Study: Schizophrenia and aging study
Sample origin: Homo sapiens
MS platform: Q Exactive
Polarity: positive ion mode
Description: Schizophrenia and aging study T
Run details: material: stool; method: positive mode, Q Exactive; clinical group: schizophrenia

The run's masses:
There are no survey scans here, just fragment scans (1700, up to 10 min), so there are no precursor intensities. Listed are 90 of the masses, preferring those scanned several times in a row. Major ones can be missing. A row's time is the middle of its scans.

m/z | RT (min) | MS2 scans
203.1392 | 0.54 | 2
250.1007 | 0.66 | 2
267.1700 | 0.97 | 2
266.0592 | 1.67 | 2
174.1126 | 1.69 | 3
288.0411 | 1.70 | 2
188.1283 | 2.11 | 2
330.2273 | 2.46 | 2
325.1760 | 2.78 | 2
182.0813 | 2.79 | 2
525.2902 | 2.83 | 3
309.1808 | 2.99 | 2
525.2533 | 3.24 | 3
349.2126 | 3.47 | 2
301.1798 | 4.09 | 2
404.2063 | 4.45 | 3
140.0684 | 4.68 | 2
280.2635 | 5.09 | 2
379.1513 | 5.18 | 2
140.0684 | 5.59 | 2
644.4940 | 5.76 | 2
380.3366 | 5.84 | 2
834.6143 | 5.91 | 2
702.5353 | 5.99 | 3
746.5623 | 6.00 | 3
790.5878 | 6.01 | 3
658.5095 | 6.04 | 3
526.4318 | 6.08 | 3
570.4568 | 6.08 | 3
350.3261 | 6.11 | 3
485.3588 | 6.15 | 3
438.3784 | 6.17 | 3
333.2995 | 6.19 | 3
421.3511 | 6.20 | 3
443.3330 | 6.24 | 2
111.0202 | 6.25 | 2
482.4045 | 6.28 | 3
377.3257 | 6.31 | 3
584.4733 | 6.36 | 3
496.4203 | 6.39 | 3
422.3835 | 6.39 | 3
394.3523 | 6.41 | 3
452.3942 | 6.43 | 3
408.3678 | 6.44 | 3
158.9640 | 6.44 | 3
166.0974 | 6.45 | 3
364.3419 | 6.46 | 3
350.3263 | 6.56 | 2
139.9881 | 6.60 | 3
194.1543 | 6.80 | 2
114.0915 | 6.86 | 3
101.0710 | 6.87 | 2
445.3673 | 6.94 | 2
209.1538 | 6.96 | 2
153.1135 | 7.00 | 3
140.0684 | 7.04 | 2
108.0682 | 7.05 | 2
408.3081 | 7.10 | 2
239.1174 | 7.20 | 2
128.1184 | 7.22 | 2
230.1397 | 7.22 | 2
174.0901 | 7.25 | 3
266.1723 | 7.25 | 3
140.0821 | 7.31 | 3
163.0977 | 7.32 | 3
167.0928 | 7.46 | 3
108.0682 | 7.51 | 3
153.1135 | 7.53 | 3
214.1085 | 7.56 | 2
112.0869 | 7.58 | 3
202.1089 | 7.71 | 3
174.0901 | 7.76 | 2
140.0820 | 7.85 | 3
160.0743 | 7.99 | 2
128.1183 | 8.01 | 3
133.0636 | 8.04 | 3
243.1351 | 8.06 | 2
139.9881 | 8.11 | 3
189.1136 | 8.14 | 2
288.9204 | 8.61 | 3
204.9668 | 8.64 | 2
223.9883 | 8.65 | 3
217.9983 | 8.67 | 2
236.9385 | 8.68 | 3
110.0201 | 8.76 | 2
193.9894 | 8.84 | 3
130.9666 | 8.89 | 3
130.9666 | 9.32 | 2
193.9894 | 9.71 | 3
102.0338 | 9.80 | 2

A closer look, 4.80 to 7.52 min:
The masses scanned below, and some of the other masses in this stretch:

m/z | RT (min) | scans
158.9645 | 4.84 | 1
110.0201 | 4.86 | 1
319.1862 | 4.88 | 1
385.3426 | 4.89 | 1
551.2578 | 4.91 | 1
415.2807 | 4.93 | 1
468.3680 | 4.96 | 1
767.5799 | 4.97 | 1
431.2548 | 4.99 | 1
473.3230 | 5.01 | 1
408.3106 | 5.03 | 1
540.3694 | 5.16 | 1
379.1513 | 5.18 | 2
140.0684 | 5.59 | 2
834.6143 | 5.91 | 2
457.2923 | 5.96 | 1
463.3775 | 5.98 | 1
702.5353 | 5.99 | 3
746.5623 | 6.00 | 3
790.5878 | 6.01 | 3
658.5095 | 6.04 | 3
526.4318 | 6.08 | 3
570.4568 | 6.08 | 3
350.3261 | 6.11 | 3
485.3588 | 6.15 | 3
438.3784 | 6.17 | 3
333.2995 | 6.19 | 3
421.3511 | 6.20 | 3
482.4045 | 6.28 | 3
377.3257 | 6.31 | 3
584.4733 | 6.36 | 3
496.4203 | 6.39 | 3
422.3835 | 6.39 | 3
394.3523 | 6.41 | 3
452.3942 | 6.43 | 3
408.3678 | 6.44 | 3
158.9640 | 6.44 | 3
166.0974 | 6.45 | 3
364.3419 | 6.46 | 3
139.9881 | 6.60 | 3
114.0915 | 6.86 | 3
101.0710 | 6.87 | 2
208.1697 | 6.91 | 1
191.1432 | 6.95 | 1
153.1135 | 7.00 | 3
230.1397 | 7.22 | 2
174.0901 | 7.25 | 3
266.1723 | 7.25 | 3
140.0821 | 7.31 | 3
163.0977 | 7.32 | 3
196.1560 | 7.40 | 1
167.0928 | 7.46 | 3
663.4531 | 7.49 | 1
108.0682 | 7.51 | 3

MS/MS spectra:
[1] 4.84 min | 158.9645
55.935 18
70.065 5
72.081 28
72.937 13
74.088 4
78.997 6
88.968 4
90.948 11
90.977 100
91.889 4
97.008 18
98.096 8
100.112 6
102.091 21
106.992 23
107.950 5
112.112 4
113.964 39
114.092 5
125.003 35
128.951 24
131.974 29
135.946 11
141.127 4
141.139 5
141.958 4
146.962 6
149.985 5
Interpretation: Reads as salt cluster ion. This scan alone may not settle the call. Confidence 0.78.

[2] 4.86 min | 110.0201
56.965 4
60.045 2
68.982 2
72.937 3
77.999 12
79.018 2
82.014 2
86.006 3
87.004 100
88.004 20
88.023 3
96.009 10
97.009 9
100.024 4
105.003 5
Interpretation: Reads as inorganic or metal-containing ion. This scan alone may not settle the call. Confidence 0.89.

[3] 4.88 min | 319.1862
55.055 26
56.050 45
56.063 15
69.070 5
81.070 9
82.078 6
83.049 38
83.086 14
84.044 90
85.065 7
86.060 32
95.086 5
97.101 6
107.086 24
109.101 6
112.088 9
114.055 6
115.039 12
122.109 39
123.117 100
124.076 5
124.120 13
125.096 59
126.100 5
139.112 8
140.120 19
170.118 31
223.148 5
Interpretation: Ion C14H27N2O6+, likely [M+NH4]+ of C14H23NO6; structure open. Confidence 0.90. Likely class: Fatty Acyls. Another ion of the same compound would help confirm this.
Peak formulas, by exact mass: m/z 55.055 C4H7+; m/z 56.050 C3H6N+; m/z 69.070 C5H9+; m/z 81.070 C6H9+; m/z 83.049 C5H7O+; m/z 83.086 C6H11+; m/z 84.044 C4H6NO+; m/z 85.065 C5H9O+; m/z 86.060 C4H8NO+; m/z 95.086 C7H11+; m/z 97.101 C7H13+; m/z 107.086 C8H11+; m/z 109.101 C8H13+; m/z 114.055 C5H8NO2+; m/z 115.039 C5H7O3+; m/z 123.117 C9H15+; m/z 124.076 C7H10NO+; m/z 125.096 C8H13O+; m/z 139.112 C9H15O+; m/z 170.118 C9H16NO2+

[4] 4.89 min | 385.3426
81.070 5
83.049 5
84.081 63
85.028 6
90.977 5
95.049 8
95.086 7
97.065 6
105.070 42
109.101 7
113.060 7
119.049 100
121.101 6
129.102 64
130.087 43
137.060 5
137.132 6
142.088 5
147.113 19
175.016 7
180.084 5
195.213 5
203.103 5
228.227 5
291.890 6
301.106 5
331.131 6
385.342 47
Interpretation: Likely Lys-C16:0, CCCCCCCCCCCCCCCC(=O)NC(CCCCN)C(=O)O or a close isomer (C22H44N2O3, [M+H]+). Confidence 0.75. Likely class: Carboxylic acids and derivatives.
Structure candidates for C22H44N2O3 [M+H]+, most likely first: Lys-C16:0, CCCCCCCCCCCCCCCC(=O)NC(CCCCN)C(=O)O 36%; not listed 64%
Peak formulas, by exact mass: m/z 81.070 C6H9+; m/z 83.049 C5H7O+; m/z 84.081 C5H10N+; m/z 85.028 C4H5O2+; m/z 95.049 C6H7O+; m/z 95.086 C7H11+; m/z 97.065 C6H9O+; m/z 105.070 C8H9+; m/z 109.101 C8H13+; m/z 113.060 C6H9O2+; m/z 119.049 C8H7O+; m/z 121.101 C9H13+; m/z 129.102 C6H13N2O+; m/z 130.087 C6H12NO2+; m/z 137.060 C8H9O2+; m/z 137.132 C10H17+; m/z 147.113 C6H15N2O2+; m/z 385.342 precursor

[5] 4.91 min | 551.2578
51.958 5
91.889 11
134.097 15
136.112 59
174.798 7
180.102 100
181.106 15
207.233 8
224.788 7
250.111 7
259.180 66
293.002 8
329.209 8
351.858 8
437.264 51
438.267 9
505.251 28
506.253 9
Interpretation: Small ions: 136.112 C9H14N+, 134.097 C9H12N+. Formula: undetermined. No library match.

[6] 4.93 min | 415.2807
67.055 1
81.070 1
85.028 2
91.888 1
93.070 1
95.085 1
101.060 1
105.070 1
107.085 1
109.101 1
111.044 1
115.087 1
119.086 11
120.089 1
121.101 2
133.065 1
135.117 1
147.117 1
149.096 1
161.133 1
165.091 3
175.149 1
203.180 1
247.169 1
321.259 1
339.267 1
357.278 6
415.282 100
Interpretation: [M+Na]+ of C24H40O4; best candidate, uncertain: Deoxycholic acid, CC(CCC(=O)O)C1CCC2C3CCC4CC(O)CCC4(C)C3CC(O)C12C. Confidence 0.62.
Structure candidates for C24H40O4 [M+Na]+, most likely first: Deoxycholic acid, CC(CCC(=O)O)C1CCC2C3CCC4CC(O)CCC4(C)C3CC(O)C12C 62%; not listed 38%
Peak formulas, by exact mass: m/z 67.055 C5H7+; m/z 81.070 C6H9+; m/z 85.028 C4H5O2+; m/z 93.070 C7H9+; m/z 95.085 C7H11+; m/z 101.060 C5H9O2+; m/z 105.070 C8H9+; m/z 107.085 C8H11+; m/z 109.101 C8H13+; m/z 111.044 C6H7O2+; m/z 119.086 C9H11+; m/z 121.101 C9H13+; m/z 133.065 C9H9O+; m/z 135.117 C10H15+; m/z 147.117 C11H15+; m/z 149.096 C10H13O+; m/z 161.133 C12H17+; m/z 165.091 C10H13O2+; m/z 175.149 C13H19+; m/z 203.180 C15H23+; m/z 247.169 C16H23O2+; m/z 339.267 C24H35O+; m/z 357.278 C24H37O2+; m/z 415.282 precursor

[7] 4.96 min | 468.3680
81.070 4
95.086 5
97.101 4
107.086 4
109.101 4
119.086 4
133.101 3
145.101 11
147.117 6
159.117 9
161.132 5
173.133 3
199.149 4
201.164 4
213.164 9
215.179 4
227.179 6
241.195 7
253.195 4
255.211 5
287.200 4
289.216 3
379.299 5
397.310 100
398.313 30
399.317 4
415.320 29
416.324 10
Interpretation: C27H46O5, seen as [M+NH4]+. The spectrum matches trihydroxycholestanoic acid, CC(CCCC(C)C1CCC2C3C(O)CC4CC(O)CCC4(C)C3CC(O)C12C)C(=O)O (MSI level 2).
Peak formulas, by exact mass: m/z 81.070 C6H9+; m/z 95.086 C7H11+; m/z 97.101 C7H13+; m/z 107.086 C8H11+; m/z 109.101 C8H13+; m/z 119.086 C9H11+; m/z 133.101 C10H13+; m/z 145.101 C11H13+; m/z 147.117 C11H15+; m/z 159.117 C12H15+; m/z 161.132 C12H17+; m/z 173.133 C13H17+; m/z 199.149 C15H19+; m/z 201.164 C15H21+; m/z 213.164 C16H21+; m/z 215.179 C16H23+; m/z 227.179 C17H23+; m/z 241.195 C18H25+; m/z 253.195 C19H25+; m/z 255.211 C19H27+; m/z 379.299 C27H39O+; m/z 397.310 C27H41O2+; m/z 415.320 C27H43O3+ loss of 2 H2O + NH3

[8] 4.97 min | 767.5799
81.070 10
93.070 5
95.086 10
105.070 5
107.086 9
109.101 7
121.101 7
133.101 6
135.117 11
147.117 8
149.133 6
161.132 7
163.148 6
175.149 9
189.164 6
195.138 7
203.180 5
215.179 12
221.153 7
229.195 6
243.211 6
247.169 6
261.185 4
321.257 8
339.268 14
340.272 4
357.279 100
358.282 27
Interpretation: [M+H]+ of C48H78O7; a weak lead is CC(CCC(=O)OC1CCC2(C)C(CCC3C2CC(O)C2(C)C(C(C)CCC(=O)O)CCC32)C1)C1CCC2C3CCC4CC(O)CCC4(C)C3CC(O)C12C or something close to it. Confidence 0.51.
Peak formulas, by exact mass: m/z 81.070 C6H9+; m/z 93.070 C7H9+; m/z 95.086 C7H11+; m/z 105.070 C8H9+; m/z 107.086 C8H11+; m/z 109.101 C8H13+; m/z 121.101 C9H13+; m/z 133.101 C10H13+; m/z 135.117 C10H15+; m/z 147.117 C11H15+; m/z 149.133 C11H17+; m/z 161.132 C12H17+; m/z 163.148 C12H19+; m/z 175.149 C13H19+; m/z 189.164 C14H21+; m/z 195.138 C12H19O2+; m/z 203.180 C15H23+; m/z 215.179 C16H23+; m/z 221.153 C14H21O2+; m/z 229.195 C17H25+; m/z 243.211 C18H27+; m/z 247.169 C16H23O2+; m/z 321.257 C24H33+; m/z 339.268 C24H35O+; m/z 357.279 C24H37O2+

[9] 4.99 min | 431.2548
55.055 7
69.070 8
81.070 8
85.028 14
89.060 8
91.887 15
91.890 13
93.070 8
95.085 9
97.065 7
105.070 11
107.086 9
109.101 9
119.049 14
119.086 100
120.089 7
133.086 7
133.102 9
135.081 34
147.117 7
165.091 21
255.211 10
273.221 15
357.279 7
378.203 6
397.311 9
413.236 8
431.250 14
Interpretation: Elutes with scan 6, and the two masses fit one molecule, C24H40O4, as [M+Na]+ there and [M+K]+ here. Going by this scan only: Small ions: 147.117 C11H15+, 135.081 C9H11O+, 133.102 C10H13+, 133.086 C6H13O3+, 119.086 C9H11+, 109.101 C8H13+, 107.086 C8H11+, 105.070 C8H9+, 97.065 C6H9O+, 95.085 C7H11+, 93.070 C7H9+, 89.060 C4H9O2+, 85.028 C4H5O2+, 81.070 C6H9+, 69.070 C5H9+, 55.055 C4H7+. Formula candidates: C22H40O6P+ 0.31; C24H35N2O5+ 0.16. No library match.

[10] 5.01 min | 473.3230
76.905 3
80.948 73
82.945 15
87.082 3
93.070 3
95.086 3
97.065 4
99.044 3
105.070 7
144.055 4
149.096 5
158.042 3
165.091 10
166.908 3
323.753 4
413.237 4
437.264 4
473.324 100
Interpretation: Appears at about the same time as scan 7, and together they fit one molecule, C27H46O5, as [M+NH4]+ there and [M+Na]+ here. So this ion is probably C27H46NaO5+.

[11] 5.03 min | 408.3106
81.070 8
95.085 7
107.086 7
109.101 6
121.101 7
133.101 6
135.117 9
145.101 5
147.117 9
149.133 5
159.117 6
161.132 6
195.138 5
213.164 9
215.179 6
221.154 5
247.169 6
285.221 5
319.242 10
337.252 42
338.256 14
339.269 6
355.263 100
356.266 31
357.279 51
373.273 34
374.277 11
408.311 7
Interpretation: [M+NH4]+ of C24H38O4; a weak lead is 7alpha-hydroxy-3-oxo-5beta-cholan-24-oate, CC(CCC(=O)O)C1CCC2C3C(O)CC4CC(=O)CCC4(C)C3CCC12C or something close to it. Confidence 0.69. Likely class: Steroids and steroid derivatives.
Structure candidates for C24H38O4 [M+NH4]+, most likely first: 7alpha-hydroxy-3-oxo-5beta-cholan-24-oate, CC(CCC(=O)O)C1CCC2C3C(O)CC4CC(=O)CCC4(C)C3CCC12C 42%; 12alpha-hydroxy-3-oxo-5beta-cholan-24-oate, CC(CCC(=O)O)C1CCC2C3CCC4CC(=O)CCC4(C)C3CC(O)C12C 24%; 3beta-Hydroxy-11-oxo-5beta-cholan-24-oic Acid, CC(CCC(=O)O)C1CCC2C3CCC4CC(O)CCC4(C)C3C(=O)CC12C 6%; CC(CCC(=O)O)C1CCC2C3CC(=O)C4CC(O)CCC4(C)C3CCC12C 5%; not listed 23%
Peak formulas, by exact mass: m/z 81.070 C6H9+; m/z 95.085 C7H11+; m/z 107.086 C8H11+; m/z 109.101 C8H13+; m/z 121.101 C9H13+; m/z 133.101 C10H13+; m/z 135.117 C10H15+; m/z 145.101 C11H13+; m/z 147.117 C11H15+; m/z 149.133 C11H17+; m/z 159.117 C12H15+; m/z 161.132 C12H17+; m/z 195.138 C12H19O2+; m/z 213.164 C16H21+; m/z 215.179 C16H23+; m/z 221.154 C14H21O2+; m/z 247.169 C16H23O2+; m/z 319.242 C24H31+; m/z 337.252 C24H33O+; m/z 355.263 C24H35O2+ loss of 2 H2O + NH3; m/z 373.273 C24H37O3+ loss of H2O + NH3; m/z 408.311 precursor

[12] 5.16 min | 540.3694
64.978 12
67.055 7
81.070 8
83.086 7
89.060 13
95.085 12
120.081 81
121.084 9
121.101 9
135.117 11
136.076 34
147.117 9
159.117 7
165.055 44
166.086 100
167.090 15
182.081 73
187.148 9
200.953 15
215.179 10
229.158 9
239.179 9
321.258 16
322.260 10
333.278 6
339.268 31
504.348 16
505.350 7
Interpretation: [M+H]+ of C33H49NO5; a weak lead is tyrosinolithocholic acid, CC(CCC(=O)NC(Cc1ccc(O)cc1)C(=O)O)C1CCC2C3CCC4CC(O)CCC4(C)C3CCC12C or something close to it. Confidence 0.52. Likely class: Steroids and steroid derivatives.
Structure candidates for C33H49NO5 [M+H]+, most likely first: tyrosinolithocholic acid, CC(CCC(=O)NC(Cc1ccc(O)cc1)C(=O)O)C1CCC2C3CCC4CC(O)CCC4(C)C3CCC12C 32%; CC(CCC(=O)NC(Cc1ccc(O)cc1)C(=O)O)C1CCC2C3C(O)CC4CCCCC4(C)C3CCC12C (in silico) 4%; not listed 64%
Peak formulas, by exact mass: m/z 67.055 C5H7+; m/z 81.070 C6H9+; m/z 83.086 C6H11+; m/z 95.085 C7H11+; m/z 120.081 C8H10N+; m/z 121.101 C9H13+; m/z 135.117 C10H15+; m/z 136.076 C8H10NO+; m/z 147.117 C11H15+; m/z 159.117 C12H15+; m/z 165.055 C9H9O3+; m/z 166.086 C9H12NO2+; m/z 182.081 C9H12NO3+; m/z 187.148 C14H19+; m/z 215.179 C16H23+; m/z 229.158 C16H21O+; m/z 239.179 C18H23+; m/z 321.258 C24H33+; m/z 333.278 C22H37O2+; m/z 339.268 C24H35O+; m/z 504.348 C33H46NO3+ loss of 2 H2O

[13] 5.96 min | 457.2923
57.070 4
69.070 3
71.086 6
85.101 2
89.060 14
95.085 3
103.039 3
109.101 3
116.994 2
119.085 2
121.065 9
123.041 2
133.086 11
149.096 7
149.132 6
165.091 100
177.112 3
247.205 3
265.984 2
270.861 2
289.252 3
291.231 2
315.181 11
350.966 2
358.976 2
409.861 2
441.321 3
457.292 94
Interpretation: Ion C26H42NaO5+, likely [M+Na]+ of C26H42O5; structure open. Confidence 0.73.
Peak formulas, by exact mass: m/z 71.086 C5H11+; m/z 121.065 C8H9O+; m/z 149.096 C10H13O+; m/z 149.132 C11H17+; m/z 165.091 C10H13O2+; m/z 457.292 precursor

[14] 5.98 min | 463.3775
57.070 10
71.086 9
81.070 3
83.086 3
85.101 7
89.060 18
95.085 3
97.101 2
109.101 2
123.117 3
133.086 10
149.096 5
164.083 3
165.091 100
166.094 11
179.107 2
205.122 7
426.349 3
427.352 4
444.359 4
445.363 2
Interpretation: Ion C29H51O4+, likely [M+H]+ of C29H50O4; structure open. Confidence 0.90. Likely class: Prenol lipids.
Peak formulas, by exact mass: m/z 57.070 C4H9+; m/z 71.086 C5H11+; m/z 85.101 C6H13+; m/z 149.096 C10H13O+; m/z 165.091 C10H13O2+; m/z 205.122 C13H17O2+

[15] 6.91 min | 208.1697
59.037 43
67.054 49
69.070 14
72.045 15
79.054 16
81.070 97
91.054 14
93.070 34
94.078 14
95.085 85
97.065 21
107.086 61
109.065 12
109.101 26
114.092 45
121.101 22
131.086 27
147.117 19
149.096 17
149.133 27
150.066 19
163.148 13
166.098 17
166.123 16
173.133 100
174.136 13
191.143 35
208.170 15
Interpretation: Tentatively the lipid FA 13:3 amide (C13H21NO, [M+H]+). Confidence 0.54.
Peak formulas, by exact mass: m/z 67.054 C5H7+; m/z 69.070 C5H9+; m/z 72.045 C3H6NO+; m/z 79.054 C6H7+; m/z 81.070 C6H9+; m/z 91.054 C7H7+; m/z 93.070 C7H9+; m/z 95.085 C7H11+; m/z 97.065 C6H9O+; m/z 107.086 C8H11+; m/z 109.065 C7H9O+ loss of C6H13N; m/z 109.101 C8H13+ loss of C5H9NO; m/z 114.092 C6H12NO+ loss of C7H10; m/z 121.101 C9H13+ loss of C4H9NO; m/z 131.086 C10H11+; m/z 147.117 C11H15+ loss of C2H7NO; m/z 149.096 C10H13O+ loss of C3H9N; m/z 149.133 C11H17+ loss of C2H5NO; m/z 163.148 C12H19+ loss of CH3NO; m/z 166.123 C10H16NO+ loss of C3H6; m/z 173.133 C13H17+ loss of H2O + NH3; m/z 191.143 C13H19O+ loss of NH3; m/z 208.170 precursor

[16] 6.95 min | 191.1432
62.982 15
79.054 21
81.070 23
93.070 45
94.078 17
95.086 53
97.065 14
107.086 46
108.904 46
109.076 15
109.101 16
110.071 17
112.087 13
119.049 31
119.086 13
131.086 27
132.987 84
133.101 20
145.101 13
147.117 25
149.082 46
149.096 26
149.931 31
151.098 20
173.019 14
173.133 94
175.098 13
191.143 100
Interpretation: Appears at about the same time as scan 15, and the two masses fit one molecule, C13H21NO, as [M+H]+ there and [M+H-NH3]+ here. That would make the ion C13H19O+.
Peak formulas, by exact mass: m/z 79.054 C6H7+; m/z 81.070 C6H9+; m/z 93.070 C7H9+ loss of C6H10O; m/z 95.086 C7H11+ loss of C6H8O; m/z 97.065 C6H9O+ loss of C7H10; m/z 107.086 C8H11+ loss of C5H8O; m/z 109.101 C8H13+ loss of C5H6O; m/z 119.049 C8H7O+ loss of C5H12; m/z 119.086 C9H11+ loss of C4H8O; m/z 131.086 C10H11+ loss of C3H8O; m/z 133.101 C10H13+ loss of C3H6O; m/z 145.101 C11H13+ loss of C2H6O; m/z 147.117 C11H15+ loss of C2H4O; m/z 149.096 C10H13O+ loss of C3H6; m/z 173.133 C13H17+ loss of H2O; m/z 191.143 precursor

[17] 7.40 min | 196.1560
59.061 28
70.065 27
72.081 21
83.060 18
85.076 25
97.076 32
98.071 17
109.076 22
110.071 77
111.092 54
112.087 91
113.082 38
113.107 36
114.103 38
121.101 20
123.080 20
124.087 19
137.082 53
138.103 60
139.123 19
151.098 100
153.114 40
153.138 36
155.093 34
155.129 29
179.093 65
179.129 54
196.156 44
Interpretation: Tentative composition C9H18N5+. Confidence 0.88.
Peak formulas, by exact mass: m/z 59.061 C2H7N2+; m/z 70.065 C4H8N+; m/z 72.081 C4H10N+; m/z 83.060 C4H7N2+; m/z 85.076 C4H9N2+; m/z 97.076 C5H9N2+ loss of C4H9N3; m/z 98.071 C4H8N3+ loss of C5H10N2; m/z 109.076 C6H9N2+ loss of C3H9N3; m/z 110.071 C5H8N3+ loss of C4H10N2; m/z 111.092 C6H11N2+ loss of C3H7N3; m/z 112.087 C5H10N3+ loss of C4H8N2; m/z 113.082 C4H9N4+ loss of C5H9N; m/z 113.107 C6H13N2+ loss of C3H5N3; m/z 114.103 C5H12N3+ loss of C4H6N2; m/z 124.087 C6H10N3+ loss of C3H8N2; m/z 137.082 C6H9N4+ loss of C3H9N; m/z 138.103 C7H12N3+ loss of C2H6N2; m/z 139.123 C8H15N2+ loss of CH3N3; m/z 151.098 C7H11N4+ loss of C2H7N; m/z 153.114 C7H13N4+ loss of C2H5N; m/z 155.129 C7H15N4+ loss of C2H3N; m/z 179.129 C9H15N4+ loss of NH3; m/z 196.156 precursor

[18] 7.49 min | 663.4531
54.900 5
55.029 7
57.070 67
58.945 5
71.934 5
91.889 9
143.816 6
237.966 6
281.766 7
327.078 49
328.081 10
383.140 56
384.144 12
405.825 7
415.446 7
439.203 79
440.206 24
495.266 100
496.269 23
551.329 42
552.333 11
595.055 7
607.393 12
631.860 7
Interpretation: [M+H]+ of C42H63O4P, probably Tris(2,4-di-tert-butylphenyl)phosphate, CC(C)(C)c1ccc(OP(=O)(Oc2ccc(C(C)(C)C)cc2C(C)(C)C)Oc2ccc(C(C)(C)C)cc2C(C)(C)C)c(C(C)(C)C)c1. Confidence 0.82. Likely class: Organic phosphoric acids and derivatives.
Structure candidates for C42H63O4P [M+H]+, most likely first: Tris(2,4-di-tert-butylphenyl)phosphate, CC(C)(C)c1ccc(OP(=O)(Oc2ccc(C(C)(C)C)cc2C(C)(C)C)Oc2ccc(C(C)(C)C)cc2C(C)(C)C)c(C(C)(C)C)c1 82%; not listed 18%
Peak formulas, by exact mass: m/z 57.070 C4H9+ (piece *C(C)(C)C); m/z 327.078 C18H16O4P+; m/z 383.140 C22H24O4P+; m/z 439.203 C26H32O4P+; m/z 495.266 C30H40O4P+; m/z 551.329 C34H48O4P+; m/z 607.393 C38H56O4P+ loss of C4H8

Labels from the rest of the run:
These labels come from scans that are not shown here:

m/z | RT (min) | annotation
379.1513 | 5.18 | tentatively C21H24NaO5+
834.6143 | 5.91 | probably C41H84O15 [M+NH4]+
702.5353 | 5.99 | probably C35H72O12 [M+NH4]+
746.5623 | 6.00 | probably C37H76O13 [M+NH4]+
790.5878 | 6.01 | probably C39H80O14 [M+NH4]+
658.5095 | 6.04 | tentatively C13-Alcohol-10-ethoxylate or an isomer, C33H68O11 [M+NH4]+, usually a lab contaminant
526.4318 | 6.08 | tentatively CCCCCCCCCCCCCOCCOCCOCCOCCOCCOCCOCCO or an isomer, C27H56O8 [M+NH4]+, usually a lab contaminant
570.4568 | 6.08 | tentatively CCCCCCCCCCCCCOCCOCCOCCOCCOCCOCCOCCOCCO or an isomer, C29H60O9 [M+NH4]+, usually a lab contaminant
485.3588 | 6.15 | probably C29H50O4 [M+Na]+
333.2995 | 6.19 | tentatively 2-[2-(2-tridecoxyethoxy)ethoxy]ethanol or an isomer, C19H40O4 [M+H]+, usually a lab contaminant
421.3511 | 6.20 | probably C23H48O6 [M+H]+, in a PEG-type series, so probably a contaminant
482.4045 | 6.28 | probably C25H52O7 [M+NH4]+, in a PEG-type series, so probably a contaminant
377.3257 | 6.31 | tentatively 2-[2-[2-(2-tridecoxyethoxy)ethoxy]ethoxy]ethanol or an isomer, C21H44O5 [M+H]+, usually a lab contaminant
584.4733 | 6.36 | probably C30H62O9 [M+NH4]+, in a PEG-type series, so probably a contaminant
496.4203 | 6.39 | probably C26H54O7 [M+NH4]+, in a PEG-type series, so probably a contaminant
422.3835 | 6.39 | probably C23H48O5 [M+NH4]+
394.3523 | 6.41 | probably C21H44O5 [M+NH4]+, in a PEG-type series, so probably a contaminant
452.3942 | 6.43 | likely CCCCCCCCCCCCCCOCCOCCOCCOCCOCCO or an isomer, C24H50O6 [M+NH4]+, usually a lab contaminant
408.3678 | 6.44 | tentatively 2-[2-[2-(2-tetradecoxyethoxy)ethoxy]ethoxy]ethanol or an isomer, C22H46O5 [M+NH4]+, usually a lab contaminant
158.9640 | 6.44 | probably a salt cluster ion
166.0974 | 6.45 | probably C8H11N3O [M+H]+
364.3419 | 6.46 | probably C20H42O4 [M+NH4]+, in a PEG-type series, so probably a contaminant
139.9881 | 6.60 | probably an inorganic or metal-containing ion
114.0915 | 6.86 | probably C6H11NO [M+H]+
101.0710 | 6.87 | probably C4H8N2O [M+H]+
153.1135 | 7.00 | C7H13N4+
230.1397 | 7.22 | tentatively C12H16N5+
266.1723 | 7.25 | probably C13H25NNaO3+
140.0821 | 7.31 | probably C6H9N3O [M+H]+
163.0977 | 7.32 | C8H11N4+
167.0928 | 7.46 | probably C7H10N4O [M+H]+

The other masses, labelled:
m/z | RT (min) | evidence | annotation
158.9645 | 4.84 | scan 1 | probably a salt cluster ion
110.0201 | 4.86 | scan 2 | probably an inorganic or metal-containing ion
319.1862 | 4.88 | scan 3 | probably C14H23NO6 [M+NH4]+
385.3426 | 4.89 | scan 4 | likely Lys-C16:0 or an isomer, C22H44N2O3 [M+H]+
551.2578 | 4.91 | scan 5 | unknown
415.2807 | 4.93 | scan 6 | tentatively Deoxycholic acid, C24H40O4 [M+Na]+
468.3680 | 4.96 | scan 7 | putatively trihydroxycholestanoic acid, C27H46O5 [M+NH4]+
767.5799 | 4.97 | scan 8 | tentatively CC(CCC(=O)OC1CCC2(C)C(CCC3C2CC(O)C2(C)C(C(C)CCC(=O)O)CCC32)C1)C1CCC2C3CCC4CC(O)CCC4(C)C3CC(O)C12C or an isomer, C48H78O7 [M+H]+
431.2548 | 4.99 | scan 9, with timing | probably [M+K]+ of the molecule that gives 415.2807 (tentatively Deoxycholic acid)
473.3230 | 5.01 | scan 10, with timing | probably [M+Na]+ of the molecule that gives 468.3680 (putatively trihydroxycholestanoic acid)
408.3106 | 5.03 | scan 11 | tentatively 7alpha-hydroxy-3-oxo-5beta-cholan-24-oate or an isomer, C24H38O4 [M+NH4]+
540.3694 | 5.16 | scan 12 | tentatively tyrosinolithocholic acid or an isomer, C33H49NO5 [M+H]+
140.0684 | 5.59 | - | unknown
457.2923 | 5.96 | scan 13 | probably C26H42O5 [M+Na]+
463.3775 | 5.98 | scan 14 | probably C29H50O4 [M+H]+
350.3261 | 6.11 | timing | probably [M+NH4]+ of the molecule that gives 333.2995 (tentatively 2-[2-(2-tridecoxyethoxy)ethoxy]ethanol or an isomer), usually a lab contaminant
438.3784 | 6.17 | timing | probably [M+NH4]+ of the molecule that gives 421.3511 (C23H48O6), in a PEG-type series, so probably a contaminant
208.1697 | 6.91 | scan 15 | tentatively FA 13:3 amide, C13H21NO [M+H]+
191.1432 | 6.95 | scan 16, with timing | probably [M+H-NH3]+ of the molecule that gives 208.1697 (tentatively FA 13:3 amide)
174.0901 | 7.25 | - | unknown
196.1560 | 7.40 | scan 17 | tentatively C9H18N5+
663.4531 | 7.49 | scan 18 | likely Tris(2,4-di-tert-butylphenyl)phosphate, C42H63O4P [M+H]+, usually a lab contaminant
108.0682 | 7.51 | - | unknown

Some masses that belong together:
- At 4.93 min, 2 masses probably come from one molecule, tentatively Deoxycholic acid (C24H40O4): 415.2807 [M+Na]+ and 431.2548 [M+K]+.
- At 4.96 min, 2 masses probably come from one molecule, putatively trihydroxycholestanoic acid (C27H46O5): 468.3680 [M+NH4]+ and 473.3230 [M+Na]+.
- At 6.19 min, 2 masses probably come from one molecule, tentatively 2-[2-(2-tridecoxyethoxy)ethoxy]ethanol or an isomer (C19H40O4), usually a lab contaminant: 333.2995 [M+H]+ and 350.3261 [M+NH4]+.
- At 6.20 min, 2 masses probably come from one molecule, C23H48O6, in a PEG-type series, so probably a contaminant: 421.3511 [M+H]+ and 438.3784 [M+NH4]+.
- At 6.91 min, 2 masses probably come from one molecule, tentatively FA 13:3 amide (C13H21NO): 208.1697 [M+H]+ and 191.1432 [M+H-NH3]+.